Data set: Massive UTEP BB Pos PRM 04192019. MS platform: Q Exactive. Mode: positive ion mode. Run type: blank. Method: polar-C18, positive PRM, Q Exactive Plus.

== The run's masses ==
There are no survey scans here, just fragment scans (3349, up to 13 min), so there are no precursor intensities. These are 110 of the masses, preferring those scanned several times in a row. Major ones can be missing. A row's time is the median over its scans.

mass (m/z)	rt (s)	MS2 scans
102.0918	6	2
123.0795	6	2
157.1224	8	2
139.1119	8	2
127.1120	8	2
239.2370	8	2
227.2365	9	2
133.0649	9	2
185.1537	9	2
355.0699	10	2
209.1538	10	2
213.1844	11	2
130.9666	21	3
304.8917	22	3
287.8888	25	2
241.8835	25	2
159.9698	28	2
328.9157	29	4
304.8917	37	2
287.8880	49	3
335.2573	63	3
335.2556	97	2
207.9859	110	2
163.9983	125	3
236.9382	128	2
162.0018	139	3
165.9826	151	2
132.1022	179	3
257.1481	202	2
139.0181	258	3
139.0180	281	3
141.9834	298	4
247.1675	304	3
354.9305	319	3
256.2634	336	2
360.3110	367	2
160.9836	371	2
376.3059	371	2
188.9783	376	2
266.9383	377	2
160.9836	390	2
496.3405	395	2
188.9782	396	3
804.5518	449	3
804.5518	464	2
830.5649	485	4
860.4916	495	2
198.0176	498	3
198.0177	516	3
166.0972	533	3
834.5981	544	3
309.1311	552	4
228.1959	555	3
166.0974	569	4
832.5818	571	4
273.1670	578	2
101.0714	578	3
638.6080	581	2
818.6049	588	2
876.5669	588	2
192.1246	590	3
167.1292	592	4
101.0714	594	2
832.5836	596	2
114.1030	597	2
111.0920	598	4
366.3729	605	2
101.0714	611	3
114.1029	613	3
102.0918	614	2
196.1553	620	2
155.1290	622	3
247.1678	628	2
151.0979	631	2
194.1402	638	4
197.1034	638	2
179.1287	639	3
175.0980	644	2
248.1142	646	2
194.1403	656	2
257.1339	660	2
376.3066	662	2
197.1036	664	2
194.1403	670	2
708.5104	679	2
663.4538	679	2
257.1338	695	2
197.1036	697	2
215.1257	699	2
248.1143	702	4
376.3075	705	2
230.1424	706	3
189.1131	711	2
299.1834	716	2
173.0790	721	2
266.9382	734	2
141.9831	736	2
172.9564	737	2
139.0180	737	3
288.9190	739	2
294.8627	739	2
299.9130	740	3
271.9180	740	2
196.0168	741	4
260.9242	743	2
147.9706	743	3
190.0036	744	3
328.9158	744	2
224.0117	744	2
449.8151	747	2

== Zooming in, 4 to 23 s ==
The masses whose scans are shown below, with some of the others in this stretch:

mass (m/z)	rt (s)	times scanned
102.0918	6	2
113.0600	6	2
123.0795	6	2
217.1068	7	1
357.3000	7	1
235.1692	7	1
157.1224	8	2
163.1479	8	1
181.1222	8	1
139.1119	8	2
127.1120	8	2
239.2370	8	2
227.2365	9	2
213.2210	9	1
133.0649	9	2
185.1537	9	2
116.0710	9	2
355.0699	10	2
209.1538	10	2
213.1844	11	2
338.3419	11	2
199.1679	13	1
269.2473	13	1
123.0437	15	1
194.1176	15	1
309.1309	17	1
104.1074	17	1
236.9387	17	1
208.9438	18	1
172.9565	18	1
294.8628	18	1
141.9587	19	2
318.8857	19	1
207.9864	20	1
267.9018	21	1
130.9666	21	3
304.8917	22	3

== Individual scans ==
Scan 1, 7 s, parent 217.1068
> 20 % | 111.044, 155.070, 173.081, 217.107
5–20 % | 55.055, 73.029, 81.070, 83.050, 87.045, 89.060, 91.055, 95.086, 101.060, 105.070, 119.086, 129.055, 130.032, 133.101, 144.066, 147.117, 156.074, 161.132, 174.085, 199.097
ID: [M+H]+ of C10H16O5; best candidate, uncertain: Lactone G (AA-DEG), O=C1CCCCC(=O)OCCOCCO1. (p = 0.61).
Peaks: 55.055 C4H7+ (loss of C6H10O5); 73.029 C3H5O2+ (loss of C7H12O3); 81.070 C6H9+ (loss of C4H8O5); 83.050 C5H7O+ (loss of C5H10O4); 87.045 C4H7O2+ (loss of C6H10O3); 89.060 C4H9O2+ (loss of C6H8O3); 91.055 C7H7+; 95.086 C7H11+ (loss of C3H6O5); 101.060 C5H9O2+ (loss of C5H8O3); 105.070 C8H9+; 111.044 C6H7O2+ (loss of C4H10O3); 119.086 C9H11+; 129.055 C6H9O3+ (loss of C4H8O2); 155.070 C8H11O3+ (loss of C2H6O2); 173.081 C8H13O4+ (loss of C2H4O); 199.097 C10H15O4+ (loss of H2O); 217.107 C10H17O5+ (precursor)
Structure candidates for C10H16O5 [M+H]+, most likely first: Lactone G (AA-DEG), O=C1CCCCC(=O)OCCOCCO1 (61%); other (39%)

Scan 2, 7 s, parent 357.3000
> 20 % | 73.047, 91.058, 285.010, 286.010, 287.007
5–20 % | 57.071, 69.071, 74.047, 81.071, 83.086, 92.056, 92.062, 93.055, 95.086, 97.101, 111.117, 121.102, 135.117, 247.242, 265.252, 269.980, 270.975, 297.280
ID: Best ion formula, uncertain: C21H41O4+. Some main peaks are unassigned, so the spectrum may be mixed.

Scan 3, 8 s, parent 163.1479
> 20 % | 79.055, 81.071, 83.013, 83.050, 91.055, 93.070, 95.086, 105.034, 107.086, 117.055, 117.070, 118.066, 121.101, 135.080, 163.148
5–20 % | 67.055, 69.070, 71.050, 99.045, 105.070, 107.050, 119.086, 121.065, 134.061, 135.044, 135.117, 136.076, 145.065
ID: Neutral losses: C2H4 to 135.117, C3H6 to 121.101, C4H8 to 107.086, C5H8 to 95.086. Formula candidates: C12H19+ 0.62. If C12H19+: peaks explained: 135.117 C10H15+, 121.101 C9H13+, 119.086 C9H11+, 107.086 C8H11+, 105.070 C8H9+, 95.086 C7H11+, 93.070 C7H9+, 91.055 C7H7+, 81.071 C6H9+, 79.055 C6H7+, 69.070 C5H9+, 67.055 C5H7+.

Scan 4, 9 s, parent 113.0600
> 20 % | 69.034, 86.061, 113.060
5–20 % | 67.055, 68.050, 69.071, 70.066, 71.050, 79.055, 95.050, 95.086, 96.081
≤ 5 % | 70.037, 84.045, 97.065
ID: Best ion formula, uncertain: C6H9O2+. (p = 0.89).
Peaks: 67.055 C5H7+ (loss of CH2O2); 69.034 C4H5O+ (loss of C2H4O); 69.071 C5H9+ (loss of CO2); 71.050 C4H7O+ (loss of C2H2O); 95.050 C6H7O+ (loss of H2O); 113.060 C6H9O2+ (precursor)

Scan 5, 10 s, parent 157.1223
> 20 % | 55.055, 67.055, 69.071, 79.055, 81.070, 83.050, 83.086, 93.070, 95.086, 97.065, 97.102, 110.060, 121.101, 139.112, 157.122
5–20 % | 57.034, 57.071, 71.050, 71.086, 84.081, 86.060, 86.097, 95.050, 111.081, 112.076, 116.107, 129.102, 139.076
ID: Neutral losses: H2O to 139.112, 2 H2O to 121.101, C2H6O to 111.081, C2H4O2 to 97.102. Fragments with one fitting formula: 97.102 C7H13+, 97.065 C6H9O+, 95.086 C7H11+, 86.097 C5H12N+, 86.060 C4H8NO+, 84.081 C5H10N+, 83.086 C6H11+, 83.050 C5H7O+, 81.070 C6H9+, 71.086 C5H11+, 71.050 C4H7O+, 69.071 C5H9+, 67.055 C5H7+, 57.071 C4H9+, 57.034 C3H5O+, 55.055 C4H7+.

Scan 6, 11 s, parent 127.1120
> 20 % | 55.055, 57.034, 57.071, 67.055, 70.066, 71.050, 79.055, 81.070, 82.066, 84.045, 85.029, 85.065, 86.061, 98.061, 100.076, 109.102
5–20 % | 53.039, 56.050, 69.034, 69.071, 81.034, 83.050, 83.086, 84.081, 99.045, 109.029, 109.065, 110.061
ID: Neutral losses: H2O to 109.102, C3H6 to 85.065, C2H6O to 81.070, C4H8 to 71.050. Fragments with one fitting formula: 109.102 C8H13+, 85.065 C5H9O+, 84.081 C5H10N+, 83.086 C6H11+, 83.050 C5H7O+, 82.066 C5H8N+, 81.070 C6H9+, 71.050 C4H7O+, 70.066 C4H8N+, 69.071 C5H9+, 69.034 C4H5O+, 67.055 C5H7+, 57.071 C4H9+, 57.034 C3H5O+, 56.050 C3H6N+, 55.055 C4H7+, 53.039 C4H5+. Often a marker: 84.081 (lysine or pipecolate immonium), 70.066 (proline immonium); isomers are possible.

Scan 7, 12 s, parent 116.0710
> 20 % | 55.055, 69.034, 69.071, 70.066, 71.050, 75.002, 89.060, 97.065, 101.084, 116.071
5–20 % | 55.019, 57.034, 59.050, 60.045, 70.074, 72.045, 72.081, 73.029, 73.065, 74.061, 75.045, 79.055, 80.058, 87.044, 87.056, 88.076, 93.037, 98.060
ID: Best ion formula, uncertain: C5H10NO2+. (p = 0.62).
Peaks: 55.019 C3H3O+ (loss of C2H7NO); 55.055 C4H7+ (loss of CH3NO2); 57.034 C3H5O+ (loss of C2H5NO); 59.050 C3H7O+ (loss of C2H3NO); 60.045 C2H6NO+ (loss of C3H4O); 69.034 C4H5O+ (loss of CH5NO); 70.066 C4H8N+ (loss of CH2O2); 71.050 C4H7O+ (loss of CH3NO); 72.045 C3H6NO+ (loss of C2H4O); 72.081 C4H10N+ (loss of CO2); 73.029 C3H5O2+ (loss of C2H5N); 73.065 C4H9O+ (loss of HNCO); 74.061 C3H8NO+ (loss of C2H2O); 75.045 C3H7O2+ (loss of C2H3N); 87.044 C4H7O2+ (loss of CH3N); 88.076 C4H10NO+ (loss of CO); 89.060 C4H9O2+ (loss of HCN); 98.060 C5H8NO+ (loss of H2O); 116.071 C5H10NO2+ (precursor)

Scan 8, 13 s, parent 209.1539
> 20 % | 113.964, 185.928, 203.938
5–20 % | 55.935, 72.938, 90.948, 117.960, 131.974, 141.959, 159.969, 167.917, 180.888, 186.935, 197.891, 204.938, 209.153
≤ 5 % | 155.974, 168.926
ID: Best ion formula, uncertain: C13H21O2+. This scan alone may not settle the call. Some main peaks are unassigned, so the spectrum may be mixed.

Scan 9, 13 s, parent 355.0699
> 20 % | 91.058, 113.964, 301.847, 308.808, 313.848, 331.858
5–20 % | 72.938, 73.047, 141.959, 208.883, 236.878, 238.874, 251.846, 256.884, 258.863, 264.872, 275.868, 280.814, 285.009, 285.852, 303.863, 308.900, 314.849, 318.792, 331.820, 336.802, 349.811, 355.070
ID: Likely inorganic or metal-containing ion. (p = 0.80)

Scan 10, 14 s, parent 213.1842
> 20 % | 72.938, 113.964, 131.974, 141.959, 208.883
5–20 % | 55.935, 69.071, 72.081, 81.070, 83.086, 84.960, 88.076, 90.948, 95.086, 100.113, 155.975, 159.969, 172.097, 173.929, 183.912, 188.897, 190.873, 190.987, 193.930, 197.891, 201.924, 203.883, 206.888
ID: Best ion formula, uncertain: C13H25O2+. This scan alone may not settle the call. Some main peaks are unassigned, so the spectrum may be mixed.

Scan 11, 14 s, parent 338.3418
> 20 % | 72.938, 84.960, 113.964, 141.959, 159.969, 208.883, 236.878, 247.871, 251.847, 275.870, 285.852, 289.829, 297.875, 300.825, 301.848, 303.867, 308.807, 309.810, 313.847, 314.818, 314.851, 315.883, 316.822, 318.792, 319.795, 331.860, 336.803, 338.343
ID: The ion is C22H44NO+. This scan alone may not settle the call. Some main peaks are unassigned, so the spectrum may be mixed.

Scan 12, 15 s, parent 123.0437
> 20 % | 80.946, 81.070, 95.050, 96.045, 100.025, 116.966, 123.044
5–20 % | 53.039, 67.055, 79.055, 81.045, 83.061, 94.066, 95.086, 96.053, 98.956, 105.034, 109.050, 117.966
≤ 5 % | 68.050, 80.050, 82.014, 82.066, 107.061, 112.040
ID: Ion C7H7O2+, likely [M+H]+ of C7H6O2; structure open.

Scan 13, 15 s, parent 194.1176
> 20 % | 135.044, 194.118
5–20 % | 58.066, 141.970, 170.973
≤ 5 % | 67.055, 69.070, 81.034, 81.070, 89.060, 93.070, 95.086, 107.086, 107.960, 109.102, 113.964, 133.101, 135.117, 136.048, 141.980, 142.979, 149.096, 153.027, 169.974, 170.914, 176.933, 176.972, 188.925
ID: The ion is C11H16NO2+. (p = 0.96).
Peaks: 58.066 C3H8N+ (loss of C8H8O2); 67.055 C5H7+ (loss of C6H9NO2); 69.070 C5H9+ (loss of C6H7NO2); 81.034 C5H5O+ (loss of C6H11NO); 81.070 C6H9+ (loss of C5H7NO2); 93.070 C7H9+ (loss of C4H7NO2); 95.086 C7H11+ (loss of C4H5NO2); 107.086 C8H11+ (loss of C3H5NO2); 109.102 C8H13+ (loss of C3H3NO2); 133.101 C10H13+ (loss of CH3NO2); 135.044 C8H7O2+ (loss of C3H9N); 135.117 C10H15+ (loss of CHNO2); 149.096 C10H13O+ (loss of CH3NO); 194.118 C11H16NO2+ (precursor)

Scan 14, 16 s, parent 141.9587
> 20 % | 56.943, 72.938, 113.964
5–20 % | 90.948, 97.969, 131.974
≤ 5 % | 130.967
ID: Likely inorganic or metal-containing ion. (p = 0.80)

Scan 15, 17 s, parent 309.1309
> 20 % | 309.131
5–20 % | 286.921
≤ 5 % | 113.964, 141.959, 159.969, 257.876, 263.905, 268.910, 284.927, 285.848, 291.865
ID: Best ion formula, uncertain: C14H22NaO6+. This ion alone may not settle the call.

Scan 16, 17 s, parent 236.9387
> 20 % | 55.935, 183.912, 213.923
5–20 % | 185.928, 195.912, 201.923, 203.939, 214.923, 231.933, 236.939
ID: Likely inorganic or metal-containing ion. (p = 0.80)

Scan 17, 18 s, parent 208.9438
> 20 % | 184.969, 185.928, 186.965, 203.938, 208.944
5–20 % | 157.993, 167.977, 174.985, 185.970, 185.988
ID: Likely inorganic or metal-containing ion. (p = 0.80)

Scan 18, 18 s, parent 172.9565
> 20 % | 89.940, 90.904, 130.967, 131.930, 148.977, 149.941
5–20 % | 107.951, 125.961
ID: Likely inorganic or metal-containing ion. (p = 0.80)

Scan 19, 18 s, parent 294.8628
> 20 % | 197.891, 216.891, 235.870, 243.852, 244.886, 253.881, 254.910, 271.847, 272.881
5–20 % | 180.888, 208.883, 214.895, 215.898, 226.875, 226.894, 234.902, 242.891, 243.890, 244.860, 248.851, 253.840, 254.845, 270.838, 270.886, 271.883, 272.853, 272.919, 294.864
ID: Likely inorganic or metal-containing ion. (p = 0.80)

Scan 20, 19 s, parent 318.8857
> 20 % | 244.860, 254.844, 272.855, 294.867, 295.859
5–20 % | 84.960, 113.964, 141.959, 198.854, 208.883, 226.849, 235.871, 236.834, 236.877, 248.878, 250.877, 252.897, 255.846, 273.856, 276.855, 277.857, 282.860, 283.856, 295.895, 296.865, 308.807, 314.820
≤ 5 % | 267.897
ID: Likely inorganic or metal-containing ion. (p = 0.80)

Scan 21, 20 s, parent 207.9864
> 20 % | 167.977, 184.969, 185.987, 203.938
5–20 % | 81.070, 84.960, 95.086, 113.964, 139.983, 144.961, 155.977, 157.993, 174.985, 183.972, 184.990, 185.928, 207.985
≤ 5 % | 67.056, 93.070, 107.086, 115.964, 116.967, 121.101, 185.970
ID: Likely inorganic or metal-containing ion. (p = 0.80)

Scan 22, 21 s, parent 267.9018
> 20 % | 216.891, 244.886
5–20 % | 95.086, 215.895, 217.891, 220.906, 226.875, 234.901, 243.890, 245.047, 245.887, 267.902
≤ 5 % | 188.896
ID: Likely inorganic or metal-containing ion. (p = 0.80)

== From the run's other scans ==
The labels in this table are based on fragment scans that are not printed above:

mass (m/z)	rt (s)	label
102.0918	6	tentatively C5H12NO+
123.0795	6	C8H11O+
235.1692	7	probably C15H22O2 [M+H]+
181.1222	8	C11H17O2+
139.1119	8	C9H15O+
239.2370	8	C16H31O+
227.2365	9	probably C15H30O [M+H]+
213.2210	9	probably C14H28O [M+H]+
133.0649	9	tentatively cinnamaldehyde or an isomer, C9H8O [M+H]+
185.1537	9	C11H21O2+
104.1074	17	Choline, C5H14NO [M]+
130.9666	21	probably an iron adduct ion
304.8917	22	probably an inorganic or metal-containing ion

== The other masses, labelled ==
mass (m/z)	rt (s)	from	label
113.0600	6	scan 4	tentatively C6H9O2+
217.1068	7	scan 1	tentatively Lactone G (AA-DEG), C10H16O5 [M+H]+, usually a lab contaminant
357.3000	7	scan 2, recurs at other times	tentatively C21H41O4+ (the spectrum may be mixed) (perhaps background, or a peak's tail)
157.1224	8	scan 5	unknown
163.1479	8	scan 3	unknown
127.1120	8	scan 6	unknown
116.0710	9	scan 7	tentatively C5H10NO2+
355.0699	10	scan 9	probably an inorganic or metal-containing ion
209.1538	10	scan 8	tentatively C13H21O2+ (the spectrum may be mixed)
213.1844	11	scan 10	tentatively C13H25O2+ (the spectrum may be mixed)
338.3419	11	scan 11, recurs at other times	probably C22H44NO+ (the spectrum may be mixed) (perhaps background, or a peak's tail)
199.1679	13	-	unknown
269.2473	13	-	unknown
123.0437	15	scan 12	probably C7H6O2 [M+H]+
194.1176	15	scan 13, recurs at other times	C11H16NO2+ (perhaps background, or a peak's tail)
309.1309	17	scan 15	tentatively C14H22NaO6+
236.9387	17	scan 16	probably an inorganic or metal-containing ion
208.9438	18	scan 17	probably an inorganic or metal-containing ion
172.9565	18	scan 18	probably an inorganic or metal-containing ion
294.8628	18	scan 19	probably an inorganic or metal-containing ion
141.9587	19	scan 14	probably an inorganic or metal-containing ion
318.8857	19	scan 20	probably an inorganic or metal-containing ion
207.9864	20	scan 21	probably an inorganic or metal-containing ion
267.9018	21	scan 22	probably an inorganic or metal-containing ion